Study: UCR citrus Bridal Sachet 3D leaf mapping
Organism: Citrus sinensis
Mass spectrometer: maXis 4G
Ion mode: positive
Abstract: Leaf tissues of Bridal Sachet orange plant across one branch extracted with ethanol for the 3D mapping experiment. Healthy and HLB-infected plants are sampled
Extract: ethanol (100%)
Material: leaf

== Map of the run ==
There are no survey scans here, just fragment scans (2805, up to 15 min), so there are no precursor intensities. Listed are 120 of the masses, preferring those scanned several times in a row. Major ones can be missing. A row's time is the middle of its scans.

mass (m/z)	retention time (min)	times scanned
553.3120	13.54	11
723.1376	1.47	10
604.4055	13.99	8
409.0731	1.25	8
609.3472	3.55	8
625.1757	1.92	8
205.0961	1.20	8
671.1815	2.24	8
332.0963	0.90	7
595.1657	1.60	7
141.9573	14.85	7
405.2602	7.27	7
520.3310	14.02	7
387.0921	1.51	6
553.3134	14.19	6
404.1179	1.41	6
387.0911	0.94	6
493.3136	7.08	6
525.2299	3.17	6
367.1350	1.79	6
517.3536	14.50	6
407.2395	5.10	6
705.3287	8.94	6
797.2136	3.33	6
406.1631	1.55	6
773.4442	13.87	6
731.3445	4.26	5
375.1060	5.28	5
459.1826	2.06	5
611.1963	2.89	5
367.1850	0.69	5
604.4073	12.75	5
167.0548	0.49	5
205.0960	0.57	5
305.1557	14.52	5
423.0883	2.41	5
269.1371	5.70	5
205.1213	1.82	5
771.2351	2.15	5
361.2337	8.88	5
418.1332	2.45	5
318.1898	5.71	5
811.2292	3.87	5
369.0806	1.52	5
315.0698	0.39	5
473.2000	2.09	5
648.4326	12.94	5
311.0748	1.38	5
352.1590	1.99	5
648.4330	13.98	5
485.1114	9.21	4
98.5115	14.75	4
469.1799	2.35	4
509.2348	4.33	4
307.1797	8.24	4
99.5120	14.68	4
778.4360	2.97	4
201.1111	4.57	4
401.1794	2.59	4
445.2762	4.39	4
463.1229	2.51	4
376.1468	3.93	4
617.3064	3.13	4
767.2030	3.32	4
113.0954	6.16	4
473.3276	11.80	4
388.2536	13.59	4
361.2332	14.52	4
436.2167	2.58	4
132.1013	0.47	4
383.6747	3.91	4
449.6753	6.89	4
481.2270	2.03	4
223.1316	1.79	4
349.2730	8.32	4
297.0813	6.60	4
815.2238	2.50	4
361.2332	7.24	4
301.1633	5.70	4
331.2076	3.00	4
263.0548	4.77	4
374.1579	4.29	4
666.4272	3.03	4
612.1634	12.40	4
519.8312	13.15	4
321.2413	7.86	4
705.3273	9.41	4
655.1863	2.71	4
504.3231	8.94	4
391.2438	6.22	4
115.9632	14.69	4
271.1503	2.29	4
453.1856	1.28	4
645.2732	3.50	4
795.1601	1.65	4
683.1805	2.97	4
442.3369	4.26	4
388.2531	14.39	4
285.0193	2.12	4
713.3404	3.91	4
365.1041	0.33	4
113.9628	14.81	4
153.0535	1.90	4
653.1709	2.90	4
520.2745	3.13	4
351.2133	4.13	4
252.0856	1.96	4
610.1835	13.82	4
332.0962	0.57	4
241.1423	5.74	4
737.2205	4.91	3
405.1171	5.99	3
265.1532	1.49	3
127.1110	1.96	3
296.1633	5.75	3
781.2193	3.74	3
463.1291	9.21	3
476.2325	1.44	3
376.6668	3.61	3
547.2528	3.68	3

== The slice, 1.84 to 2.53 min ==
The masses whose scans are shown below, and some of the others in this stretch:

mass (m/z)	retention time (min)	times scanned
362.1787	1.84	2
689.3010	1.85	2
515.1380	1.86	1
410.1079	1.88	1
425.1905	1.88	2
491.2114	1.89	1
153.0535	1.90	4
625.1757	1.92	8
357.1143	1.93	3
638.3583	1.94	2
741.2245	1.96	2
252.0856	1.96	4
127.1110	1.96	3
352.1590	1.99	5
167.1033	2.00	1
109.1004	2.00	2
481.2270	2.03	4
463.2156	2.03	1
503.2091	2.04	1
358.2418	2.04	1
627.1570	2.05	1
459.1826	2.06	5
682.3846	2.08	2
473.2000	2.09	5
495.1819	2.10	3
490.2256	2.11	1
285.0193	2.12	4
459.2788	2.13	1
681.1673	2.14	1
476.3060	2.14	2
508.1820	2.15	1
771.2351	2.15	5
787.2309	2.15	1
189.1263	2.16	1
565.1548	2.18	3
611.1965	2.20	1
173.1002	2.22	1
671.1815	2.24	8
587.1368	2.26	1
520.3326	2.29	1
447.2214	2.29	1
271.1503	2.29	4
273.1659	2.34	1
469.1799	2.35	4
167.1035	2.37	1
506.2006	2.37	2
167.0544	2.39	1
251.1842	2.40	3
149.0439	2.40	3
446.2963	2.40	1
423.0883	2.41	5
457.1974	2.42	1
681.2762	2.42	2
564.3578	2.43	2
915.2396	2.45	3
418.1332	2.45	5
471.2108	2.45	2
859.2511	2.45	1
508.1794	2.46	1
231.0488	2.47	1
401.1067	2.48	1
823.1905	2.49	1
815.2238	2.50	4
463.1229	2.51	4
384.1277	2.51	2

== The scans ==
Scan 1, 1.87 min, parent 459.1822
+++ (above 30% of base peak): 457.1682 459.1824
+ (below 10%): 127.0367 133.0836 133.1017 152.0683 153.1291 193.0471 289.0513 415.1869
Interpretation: Best ion formula, uncertain: C19H32NaO11+. The call may need more than this one scan.

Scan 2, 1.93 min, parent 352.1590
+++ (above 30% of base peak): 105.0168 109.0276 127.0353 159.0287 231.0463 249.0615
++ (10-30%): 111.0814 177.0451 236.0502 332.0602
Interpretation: Best ion formula, uncertain: C14H26NO9+.

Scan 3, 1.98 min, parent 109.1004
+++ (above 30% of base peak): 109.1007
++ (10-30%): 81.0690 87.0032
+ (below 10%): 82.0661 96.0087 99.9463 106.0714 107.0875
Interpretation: The ion is C8H13+. A better scan would help confirm this.

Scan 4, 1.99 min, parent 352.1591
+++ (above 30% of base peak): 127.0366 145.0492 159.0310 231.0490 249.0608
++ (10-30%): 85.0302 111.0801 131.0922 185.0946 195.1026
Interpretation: The ion is C14H26NO9+. A better scan would help confirm this.

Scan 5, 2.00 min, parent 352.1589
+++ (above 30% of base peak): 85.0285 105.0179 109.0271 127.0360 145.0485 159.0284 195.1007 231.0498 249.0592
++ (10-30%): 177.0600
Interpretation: The ion is C14H26NO9+. Estimated probability 0.99.
Peak formulas, by exact mass:
- 85.0285: C4H5O2+
- 105.0179: C3H5O4+
- 109.0271: C6H5O2+
- 145.0485: C6H9O4+
- 159.0284: C6H7O5+
- 195.1007: C11H15O3+
- 249.0592: C9H13O8+

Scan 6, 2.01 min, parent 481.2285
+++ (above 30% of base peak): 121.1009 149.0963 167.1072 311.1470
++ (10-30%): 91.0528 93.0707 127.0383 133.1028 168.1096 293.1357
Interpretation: The ion is C21H37O12+. A better scan would help confirm this.

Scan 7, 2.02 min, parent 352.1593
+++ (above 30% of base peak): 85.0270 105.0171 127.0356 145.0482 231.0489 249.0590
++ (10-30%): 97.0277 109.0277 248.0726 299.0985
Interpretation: Best ion formula, uncertain: C14H26NO9+. Estimated probability 0.72.
Peak formulas, by exact mass:
- 85.0270: C4H5O2+
- 97.0277: C5H5O2+
- 105.0171: C3H5O4+
- 109.0277: C6H5O2+
- 145.0482: C6H9O4+
- 249.0590: C9H13O8+
Structure candidates for C14H25NO9 [M+H]+, most likely first:
- COC1OC(COC(=O)CNC(=O)OC(C)(C)C)C(O)C(O)C1O 0.14
- CC(NC(=O)OC(C)(C)C)C(=O)OCC1OC(O)C(O)C(O)C1O 0.05
- not listed 0.81

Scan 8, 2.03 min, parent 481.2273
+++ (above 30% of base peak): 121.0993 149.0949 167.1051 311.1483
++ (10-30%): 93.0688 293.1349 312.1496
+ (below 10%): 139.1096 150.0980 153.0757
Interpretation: The ion is C21H37O12+. Estimated probability 0.94.
Peak formulas, by exact mass:
- 93.0688: C7H9+
- 121.0993: C9H13+
- 149.0949: C10H13O+
- 153.0757: C5H13O5+
- 167.1051: C10H15O2+

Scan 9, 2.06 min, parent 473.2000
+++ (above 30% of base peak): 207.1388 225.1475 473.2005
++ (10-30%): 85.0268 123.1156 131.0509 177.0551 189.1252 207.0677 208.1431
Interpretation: Best ion formula, uncertain: C22H33O11+. Estimated probability 0.84.
Peak formulas, by exact mass:
- 85.0268: C4H5O2+
- 123.1156: C9H15+
- 177.0551: C10H9O3+
- 189.1252: C13H17O+
- 225.1475: C13H21O3+
- 473.2005: precursor

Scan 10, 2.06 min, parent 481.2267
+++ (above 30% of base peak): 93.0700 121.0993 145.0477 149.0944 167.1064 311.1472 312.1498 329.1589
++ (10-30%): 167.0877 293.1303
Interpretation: The ion is C21H37O12+. A better scan would help confirm this.

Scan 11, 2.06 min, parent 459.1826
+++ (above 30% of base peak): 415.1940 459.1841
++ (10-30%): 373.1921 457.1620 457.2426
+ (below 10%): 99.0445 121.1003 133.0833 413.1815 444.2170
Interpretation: Mass differences fit CO2 to 415.1940. Low-mass fragments fit 121.1003 C9H13+, 99.0445 C5H7O2+.

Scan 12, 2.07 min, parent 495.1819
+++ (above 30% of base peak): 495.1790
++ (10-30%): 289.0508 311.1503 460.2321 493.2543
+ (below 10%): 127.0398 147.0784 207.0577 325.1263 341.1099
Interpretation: Best ion formula, uncertain: C24H31O11+. A better scan would help confirm this.

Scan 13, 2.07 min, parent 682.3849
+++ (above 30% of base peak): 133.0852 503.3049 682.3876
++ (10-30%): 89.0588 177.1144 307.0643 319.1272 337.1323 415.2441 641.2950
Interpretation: Likely formula C28H56O17 ([M+NH4]+, ion C28H60NO17+). Estimated probability 0.88. Likely class: Organooxygen compounds. A better scan would help confirm this.
Peak formulas, by exact mass:
- 89.0588: C4H9O2+
- 133.0852: C6H13O3+
- 307.0643: C11H15O10+
- 503.3049: C22H47O12+
- 682.3876: precursor
Structure candidates for C28H56O17 [M+NH4]+, most likely first:
- OCCOCCOCCOCCOCCOCCOCCOCCOCCOCCOCCOC1OC(CO)C(O)C(O)C1O (in silico) 0.18
- not listed 0.82

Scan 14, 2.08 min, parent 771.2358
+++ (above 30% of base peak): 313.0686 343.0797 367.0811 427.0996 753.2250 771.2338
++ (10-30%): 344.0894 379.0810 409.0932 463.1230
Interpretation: Likely formula C34H42O20 ([M+H]+, ion C34H43O20+). Estimated probability 0.85.
Peak formulas, by exact mass:
- 313.0686: C17H13O6+
- 343.0797: C18H15O7+
- 367.0811: C20H15O7+
- 379.0810: C21H15O7+
- 409.0932: C15H21O13+
- 427.0996: C22H19O9+
- 463.1230: C22H23O11+
- 753.2250: C34H41O19+ loss of H2O
- 771.2338: precursor
Structure candidates for C34H42O20 [M+H]+, most likely first:
- 7-O-[alpha-rhamnosyl-(1->2)-glucosyl]isoscoparin, COc1cc(-c2cc(=O)c3c(O)c(C4OC(CO)C(O)C(O)C4O)c(OC4OC(CO)C(O)C(O)C4OC4OC(C)C(O)C(O)C4O)cc3o2)ccc1O 0.25
- not listed 0.75

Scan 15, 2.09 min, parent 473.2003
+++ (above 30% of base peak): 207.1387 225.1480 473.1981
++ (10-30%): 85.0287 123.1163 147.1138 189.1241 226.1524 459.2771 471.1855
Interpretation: Best ion formula, uncertain: C22H33O11+.

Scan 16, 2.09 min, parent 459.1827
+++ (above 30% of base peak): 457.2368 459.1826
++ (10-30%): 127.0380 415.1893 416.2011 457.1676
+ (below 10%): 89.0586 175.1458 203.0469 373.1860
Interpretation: Mass differences fit CO2 to 415.1893. Low-mass fragments fit 89.0586 C4H9O2+.

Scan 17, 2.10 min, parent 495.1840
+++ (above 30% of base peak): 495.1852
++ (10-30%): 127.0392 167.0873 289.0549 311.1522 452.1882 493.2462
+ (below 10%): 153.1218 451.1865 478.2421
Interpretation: Best ion formula, uncertain: C24H31O11+. A better scan would help confirm this.

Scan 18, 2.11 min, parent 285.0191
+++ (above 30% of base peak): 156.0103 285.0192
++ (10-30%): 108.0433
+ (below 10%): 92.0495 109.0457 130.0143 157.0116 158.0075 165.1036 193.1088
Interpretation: [M+H]+ of C10H9ClN4O2S, probably Sulfachloropyridazine, Nc1ccc(S(=O)(=O)Nc2ccc(Cl)nn2)cc1. Estimated probability 0.88.
Peak formulas, by exact mass:
- 108.0433: C6H6NO+
- 156.0103: C6H6NO2S+ (piece *S(=O)(=O)c1ccc(N)cc1)
- 285.0192: precursor
Structure candidates for C10H9ClN4O2S [M+H]+, most likely first:
- Sulfachloropyridazine, Nc1ccc(S(=O)(=O)Nc2ccc(Cl)nn2)cc1 0.88
- Sulfaclozine, Nc1ccc(S(=O)(=O)Nc2cncc(Cl)n2)cc1 0.04
- not listed 0.08

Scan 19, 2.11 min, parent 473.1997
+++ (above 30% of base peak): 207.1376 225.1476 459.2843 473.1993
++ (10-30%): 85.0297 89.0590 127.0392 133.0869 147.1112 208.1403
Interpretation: Best ion formula, uncertain: C22H33O11+. Estimated probability 0.86.
Peak formulas, by exact mass:
- 89.0590: C4H9O2+
- 127.0392: C6H7O3+
- 207.1376: C13H19O2+
- 225.1476: C13H21O3+
- 473.1993: precursor

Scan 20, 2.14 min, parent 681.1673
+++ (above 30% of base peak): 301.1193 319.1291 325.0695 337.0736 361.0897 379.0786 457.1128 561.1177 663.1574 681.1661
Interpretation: Best ion formula, uncertain: C30H33O18+. Estimated probability 0.58.
Peak formulas, by exact mass:
- 301.1193: C21H17O2+
- 319.1291: C21H19O3+
- 325.0695: C18H13O6+
- 337.0736: C12H17O11+
- 361.0897: C18H17O8+
- 379.0786: C21H15O7+
- 561.1177: C26H25O14+
- 681.1661: precursor
Structure candidates for C30H32O18 [M+H]+, most likely first:
- O=C(O)CC(=O)OC1C(CO)OC(c2c(O)c(C3OC(CO)C(O)C(O)C3O)c3oc(-c4ccc(O)cc4)cc(=O)c3c2O)C(O)C1O 0.06
- O=C(O)CC(=O)OCC1OC(c2c(O)cc(O)c3c(=O)cc(-c4ccc(O)cc4)oc23)C(OC2OC(CO)C(O)C(O)C2O)C(O)C1O 0.04
- not listed 0.90

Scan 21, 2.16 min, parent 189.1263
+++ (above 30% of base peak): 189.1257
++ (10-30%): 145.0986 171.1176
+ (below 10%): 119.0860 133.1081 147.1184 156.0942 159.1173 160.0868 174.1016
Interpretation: The ion is C13H17O+. A better scan would help confirm this.

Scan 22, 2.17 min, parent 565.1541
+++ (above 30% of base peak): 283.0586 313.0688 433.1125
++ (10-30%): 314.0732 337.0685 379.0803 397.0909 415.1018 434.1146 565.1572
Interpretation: Likely formula C26H28O14 ([M+H]+, ion C26H29O14+). Estimated probability 0.99.
Peak formulas, by exact mass:
- 283.0586: C16H11O5+
- 313.0688: C17H13O6+
- 337.0685: C19H13O6+
- 397.0909: C21H17O8+
- 415.1018: C21H19O9+
- 433.1125: C21H21O10+
- 565.1572: precursor
Structure candidates for C26H28O14 [M+H]+, most likely first:
- Isovitexin 2''-O-arabinoside, O=c1cc(-c2ccc(O)cc2)oc2cc(O)c(C3OC(CO)C(O)C(O)C3OC3OCC(O)C(O)C3O)c(O)c12 0.10
- O=c1cc(-c2ccc(O)cc2)oc2c(C3OC(CO)C(O)C(O)C3OC3OCC(O)C(O)C3O)c(O)cc(O)c12 0.06
- O=c1cc(-c2ccc(O)cc2)oc2c(C3OC(CO)C(O)C(O)C3OC3OC(CO)C(O)C3O)c(O)cc(O)c12 0.04
- not listed 0.80

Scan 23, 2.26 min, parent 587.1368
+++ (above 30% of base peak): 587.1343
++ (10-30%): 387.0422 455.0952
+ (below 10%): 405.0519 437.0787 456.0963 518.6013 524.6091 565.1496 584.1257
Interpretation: Appears at about the same time as scan 22, and together they fit one molecule, C26H28O14, as [M+H]+ there and [M+Na]+ here. So this ion is probably C26H28NaO14+.

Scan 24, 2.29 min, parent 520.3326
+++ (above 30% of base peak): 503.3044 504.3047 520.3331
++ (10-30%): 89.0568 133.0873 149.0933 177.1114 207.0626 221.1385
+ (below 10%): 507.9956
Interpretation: Best ion formula, uncertain: C22H50NO12+. Estimated probability 0.58.
Peak formulas, by exact mass:
- 177.1114: C8H17O4+
- 207.0626: C11H11O4+
- 221.1385: C10H21O5+
- 503.3044: C22H47O12+ loss of NH3
- 520.3331: precursor

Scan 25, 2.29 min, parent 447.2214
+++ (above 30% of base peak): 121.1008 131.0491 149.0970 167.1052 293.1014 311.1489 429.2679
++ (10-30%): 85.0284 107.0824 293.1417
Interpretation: Best ion formula, uncertain: C21H35O10+.

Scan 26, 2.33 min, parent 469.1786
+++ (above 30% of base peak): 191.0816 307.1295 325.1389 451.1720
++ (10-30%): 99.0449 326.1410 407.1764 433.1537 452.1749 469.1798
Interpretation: Mass differences fit 2 H2O to 433.1537.

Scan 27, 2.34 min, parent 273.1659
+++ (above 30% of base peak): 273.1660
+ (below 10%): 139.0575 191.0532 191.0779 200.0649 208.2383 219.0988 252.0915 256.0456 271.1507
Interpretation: The ion is C12H26NaO5+. Another ion of the same compound would help confirm this.

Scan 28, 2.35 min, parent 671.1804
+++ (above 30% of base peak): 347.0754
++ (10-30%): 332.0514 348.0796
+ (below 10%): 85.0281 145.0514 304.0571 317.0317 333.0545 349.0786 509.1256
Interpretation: Likely formula C29H34O18 ([M+H]+, ion C29H35O18+). Estimated probability 0.95.
Peak formulas, by exact mass:
- 347.0754: C17H15O8+
- 509.1256: C23H25O13+
Structure candidates for C29H34O18 [M+H]+, most likely first:
- COc1cc(-c2oc3cc(O)c(OC)c(O)c3c(=O)c2OC2OC(COC3OC(CO)C(O)C(O)C3O)C(O)C(O)C2O)ccc1O 0.08
- Limocitrin 3-O-sophoroside, COc1cc(-c2oc3c(OC)c(O)cc(O)c3c(=O)c2OC2OC(CO)C(O)C(O)C2OC2OC(CO)C(O)C(O)C2O)ccc1O 0.03
- COc1cc(-c2oc3c(OC)c(O)cc(O)c3c(=O)c2OC2OC(COC3OC(CO)C(O)C(O)C3O)C(O)C(O)C2O)ccc1O (in silico) 0.03
- not listed 0.86

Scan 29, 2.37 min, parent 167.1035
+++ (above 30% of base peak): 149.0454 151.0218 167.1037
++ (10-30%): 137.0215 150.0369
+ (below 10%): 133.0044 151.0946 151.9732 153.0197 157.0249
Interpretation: Likely siloxane background ion. A better scan would help confirm this. Estimated probability 0.84.

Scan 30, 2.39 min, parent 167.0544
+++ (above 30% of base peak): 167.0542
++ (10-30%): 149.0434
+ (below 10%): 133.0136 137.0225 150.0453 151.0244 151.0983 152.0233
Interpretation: Best ion formula, uncertain: C5H11O6+. A better scan would help confirm this. Estimated probability 0.67.
Peak formulas, by exact mass:
- 133.0136: C4H5O5+
- 149.0434: C5H9O5+ loss of H2O
- 167.0542: precursor

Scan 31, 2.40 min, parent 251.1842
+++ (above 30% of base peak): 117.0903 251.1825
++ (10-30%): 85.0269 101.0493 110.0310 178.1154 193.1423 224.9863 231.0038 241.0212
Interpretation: Best ion formula, uncertain: C12H27O5+.

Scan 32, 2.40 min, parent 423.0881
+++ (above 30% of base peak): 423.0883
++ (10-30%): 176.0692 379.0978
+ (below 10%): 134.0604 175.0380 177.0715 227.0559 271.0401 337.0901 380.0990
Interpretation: Best ion formula, uncertain: C17H20NaO11+. A better scan would help confirm this.

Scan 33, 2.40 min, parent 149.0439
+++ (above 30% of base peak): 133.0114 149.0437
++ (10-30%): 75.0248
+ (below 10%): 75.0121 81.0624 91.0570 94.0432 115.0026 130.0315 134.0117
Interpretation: Best ion formula, uncertain: C5H9O5+. A better scan would help confirm this.

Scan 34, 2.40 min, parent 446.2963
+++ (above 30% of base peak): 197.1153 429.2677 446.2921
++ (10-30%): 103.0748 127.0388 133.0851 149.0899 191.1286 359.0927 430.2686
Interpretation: Likely formula C19H40O10 ([M+NH4]+, ion C19H44NO10+). A better scan would help confirm this. Estimated probability 0.89.
Peak formulas, by exact mass:
- 103.0748: C5H11O2+
- 127.0388: C6H7O3+
- 133.0851: C6H13O3+
- 197.1153: C11H17O3+
- 429.2677: C19H41O10+ loss of NH3
- 446.2921: precursor
Structure candidates for C19H40O10 [M+NH4]+, most likely first:
- nonaethylene glycol monomethyl ether, COCCOCCOCCOCCOCCOCCOCCOCCOCCO 0.42
- not listed 0.58

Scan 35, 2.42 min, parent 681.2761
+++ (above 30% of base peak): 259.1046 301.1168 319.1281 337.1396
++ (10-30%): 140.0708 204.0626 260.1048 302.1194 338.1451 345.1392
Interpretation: Low-mass fragments fit 140.0708 C7H10NO2+. Formula candidates: C34H41N4O11+, score 0.10.

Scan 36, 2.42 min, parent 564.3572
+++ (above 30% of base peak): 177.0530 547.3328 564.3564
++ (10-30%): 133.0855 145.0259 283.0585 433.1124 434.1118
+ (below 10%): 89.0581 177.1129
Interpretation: [M+NH4]+ of C24H50O13; best candidate, uncertain: dodecaethylene glycol, OCCOCCOCCOCCOCCOCCOCCOCCOCCOCCOCCOCCO. Estimated probability 0.68.
Peak formulas, by exact mass:
- 89.0581: C4H9O2+
- 133.0855: C6H13O3+
- 177.0530: C10H9O3+
- 547.3328: C24H51O13+ loss of NH3
- 564.3564: precursor
Structure candidates for C24H50O13 [M+NH4]+, most likely first:
- dodecaethylene glycol, OCCOCCOCCOCCOCCOCCOCCOCCOCCOCCOCCOCCO 0.68
- not listed 0.32

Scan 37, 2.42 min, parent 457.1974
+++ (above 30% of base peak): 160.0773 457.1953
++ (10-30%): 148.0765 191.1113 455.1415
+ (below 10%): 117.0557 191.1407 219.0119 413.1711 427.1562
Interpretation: Unknown.

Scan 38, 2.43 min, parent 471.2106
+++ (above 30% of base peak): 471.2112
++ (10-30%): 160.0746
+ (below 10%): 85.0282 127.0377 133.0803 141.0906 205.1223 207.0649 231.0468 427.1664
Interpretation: Low-mass fragments fit 85.0282 C4H5O2+. Formula candidates: C25H31N2O7+, score 0.09.

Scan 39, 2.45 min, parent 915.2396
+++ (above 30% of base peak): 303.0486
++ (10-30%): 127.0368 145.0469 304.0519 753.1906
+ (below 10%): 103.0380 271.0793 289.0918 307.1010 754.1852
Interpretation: Likely formula C39H46O25 ([M+H]+, ion C39H47O25+). Estimated probability 0.88.
Peak formulas, by exact mass:
- 103.0380: C4H7O3+
- 271.0793: C12H15O7+
- 289.0918: C12H17O8+
- 303.0486: C15H11O7+
- 307.1010: C12H19O9+

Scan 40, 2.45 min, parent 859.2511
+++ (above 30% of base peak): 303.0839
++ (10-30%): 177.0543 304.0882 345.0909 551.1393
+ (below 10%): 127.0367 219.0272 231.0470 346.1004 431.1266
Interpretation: Likely formula C37H46O23 ([M+H]+, ion C37H47O23+). Estimated probability 0.89.
Peak formulas, by exact mass:
- 177.0543: C10H9O3+
- 219.0272: C11H7O5+
- 231.0470: C9H11O7+
- 303.0839: C16H15O6+
- 345.0909: C25H13O2+
- 431.1266: C29H19O4+

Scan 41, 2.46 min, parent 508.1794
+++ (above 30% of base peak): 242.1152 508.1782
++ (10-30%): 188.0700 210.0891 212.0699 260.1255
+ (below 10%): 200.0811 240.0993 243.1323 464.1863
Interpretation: Likely formula C24H29NO11 ([M+H]+, ion C24H30NO11+). A better scan would help confirm this. Estimated probability 0.85.
Peak formulas, by exact mass:
- 188.0700: C11H10NO2+
- 210.0891: C14H12NO+
- 212.0699: C13H10NO2+
- 240.0993: C15H14NO2+
- 242.1152: C15H16NO2+
- 260.1255: C15H18NO3+
- 464.1863: C23H30NO9+ loss of CO2
- 508.1782: precursor

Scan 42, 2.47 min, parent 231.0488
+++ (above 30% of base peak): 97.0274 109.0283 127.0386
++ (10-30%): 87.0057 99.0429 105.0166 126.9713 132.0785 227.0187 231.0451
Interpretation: Best ion formula, uncertain: C9H11O7+. May be an in-source fragment. Estimated probability 0.73.
Peak formulas, by exact mass:
- 97.0274: C5H5O2+
- 99.0429: C5H7O2+
- 105.0166: C3H5O4+
- 109.0283: C6H5O2+
- 127.0386: C6H7O3+

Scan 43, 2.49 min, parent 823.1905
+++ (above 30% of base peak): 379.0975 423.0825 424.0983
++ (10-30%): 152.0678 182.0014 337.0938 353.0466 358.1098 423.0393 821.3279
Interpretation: The ion is C34H40NaO22+. A better scan would help confirm this. Estimated probability 0.93.
Peak formulas, by exact mass:
- 337.0938: C9H21O13+

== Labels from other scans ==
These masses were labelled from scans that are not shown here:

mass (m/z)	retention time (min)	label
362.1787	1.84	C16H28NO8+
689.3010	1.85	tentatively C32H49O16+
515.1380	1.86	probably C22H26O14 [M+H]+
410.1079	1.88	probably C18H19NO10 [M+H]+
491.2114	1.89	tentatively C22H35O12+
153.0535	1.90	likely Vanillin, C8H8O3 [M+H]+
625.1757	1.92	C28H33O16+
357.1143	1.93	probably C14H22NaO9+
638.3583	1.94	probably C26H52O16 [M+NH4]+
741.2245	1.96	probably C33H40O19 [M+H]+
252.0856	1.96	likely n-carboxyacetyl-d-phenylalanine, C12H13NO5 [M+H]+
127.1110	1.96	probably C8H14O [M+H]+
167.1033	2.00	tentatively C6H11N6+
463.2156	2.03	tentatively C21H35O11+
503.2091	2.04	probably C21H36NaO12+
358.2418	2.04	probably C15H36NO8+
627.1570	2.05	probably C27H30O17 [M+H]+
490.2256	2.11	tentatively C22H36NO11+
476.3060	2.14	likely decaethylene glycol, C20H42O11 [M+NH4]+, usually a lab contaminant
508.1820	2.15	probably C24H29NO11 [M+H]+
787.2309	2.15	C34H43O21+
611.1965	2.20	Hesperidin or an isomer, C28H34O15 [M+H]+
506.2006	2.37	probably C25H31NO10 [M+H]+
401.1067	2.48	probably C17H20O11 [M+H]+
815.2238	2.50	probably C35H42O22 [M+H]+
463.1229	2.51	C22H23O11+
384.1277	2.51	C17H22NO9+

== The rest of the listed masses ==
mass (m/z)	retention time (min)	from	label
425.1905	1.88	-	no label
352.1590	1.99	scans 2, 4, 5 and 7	tentatively C14H26NO9+
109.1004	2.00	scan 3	probably C8H13+
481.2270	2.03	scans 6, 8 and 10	probably C21H37O12+
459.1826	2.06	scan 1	tentatively C19H32NaO11+
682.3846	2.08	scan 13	probably C28H56O17 [M+NH4]+
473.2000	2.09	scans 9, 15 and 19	tentatively C22H33O11+
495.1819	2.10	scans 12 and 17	tentatively C24H31O11+
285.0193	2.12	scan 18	likely Sulfachloropyridazine, C10H9ClN4O2S [M+H]+, often an added standard
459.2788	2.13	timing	probably [M+H]+ of the molecule that gives 476.3060 (likely decaethylene glycol), usually a lab contaminant
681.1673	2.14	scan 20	tentatively C30H33O18+
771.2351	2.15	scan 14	probably C34H42O20 [M+H]+
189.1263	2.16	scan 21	probably C13H17O+
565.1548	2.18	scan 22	probably C26H28O14 [M+H]+
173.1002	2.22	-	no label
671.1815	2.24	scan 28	probably C29H34O18 [M+H]+
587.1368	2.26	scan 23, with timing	probably [M+Na]+ of the molecule that gives 565.1548 (C26H28O14)
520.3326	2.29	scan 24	tentatively C22H50NO12+
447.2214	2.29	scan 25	tentatively C21H35O10+
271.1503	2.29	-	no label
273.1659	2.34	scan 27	probably C12H26NaO5+
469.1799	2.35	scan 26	no label
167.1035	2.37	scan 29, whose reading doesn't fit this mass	no label
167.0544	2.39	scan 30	tentatively C5H11O6+
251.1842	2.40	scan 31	tentatively C12H27O5+
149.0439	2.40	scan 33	tentatively C5H9O5+
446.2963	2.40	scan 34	probably C19H40O10 [M+NH4]+, in a PEG-type series, so probably a contaminant
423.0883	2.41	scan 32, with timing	probably [M+Na]+ of the molecule that gives 401.1067 (C17H20O11)
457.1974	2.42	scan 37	no label
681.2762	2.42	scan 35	no label
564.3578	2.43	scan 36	tentatively dodecaethylene glycol, C24H50O13 [M+NH4]+, usually a lab contaminant
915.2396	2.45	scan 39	probably C39H46O25 [M+H]+
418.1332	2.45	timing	probably [M+NH4]+ of the molecule that gives 401.1067 (C17H20O11)
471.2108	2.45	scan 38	no label
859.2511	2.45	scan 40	probably C37H46O23 [M+H]+
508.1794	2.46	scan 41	probably C24H29NO11 [M+H]+
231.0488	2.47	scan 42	tentatively C9H11O7+
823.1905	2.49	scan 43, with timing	probably [2M+Na]+ of the molecule that gives 401.1067 (C17H20O11)

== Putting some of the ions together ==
- At 2.14 min, 2 masses probably come from one molecule, likely decaethylene glycol (C20H42O11), usually a lab contaminant: 476.3060 [M+NH4]+ and 459.2788 [M+H]+.
- At 2.18 min, 2 masses probably come from one molecule, C26H28O14: 565.1548 [M+H]+ and 587.1368 [M+Na]+.
- At 2.48 min, 4 masses probably come from one molecule, C17H20O11: 401.1067 [M+H]+, 423.0883 [M+Na]+, 418.1332 [M+NH4]+ and 823.1905 [2M+Na]+.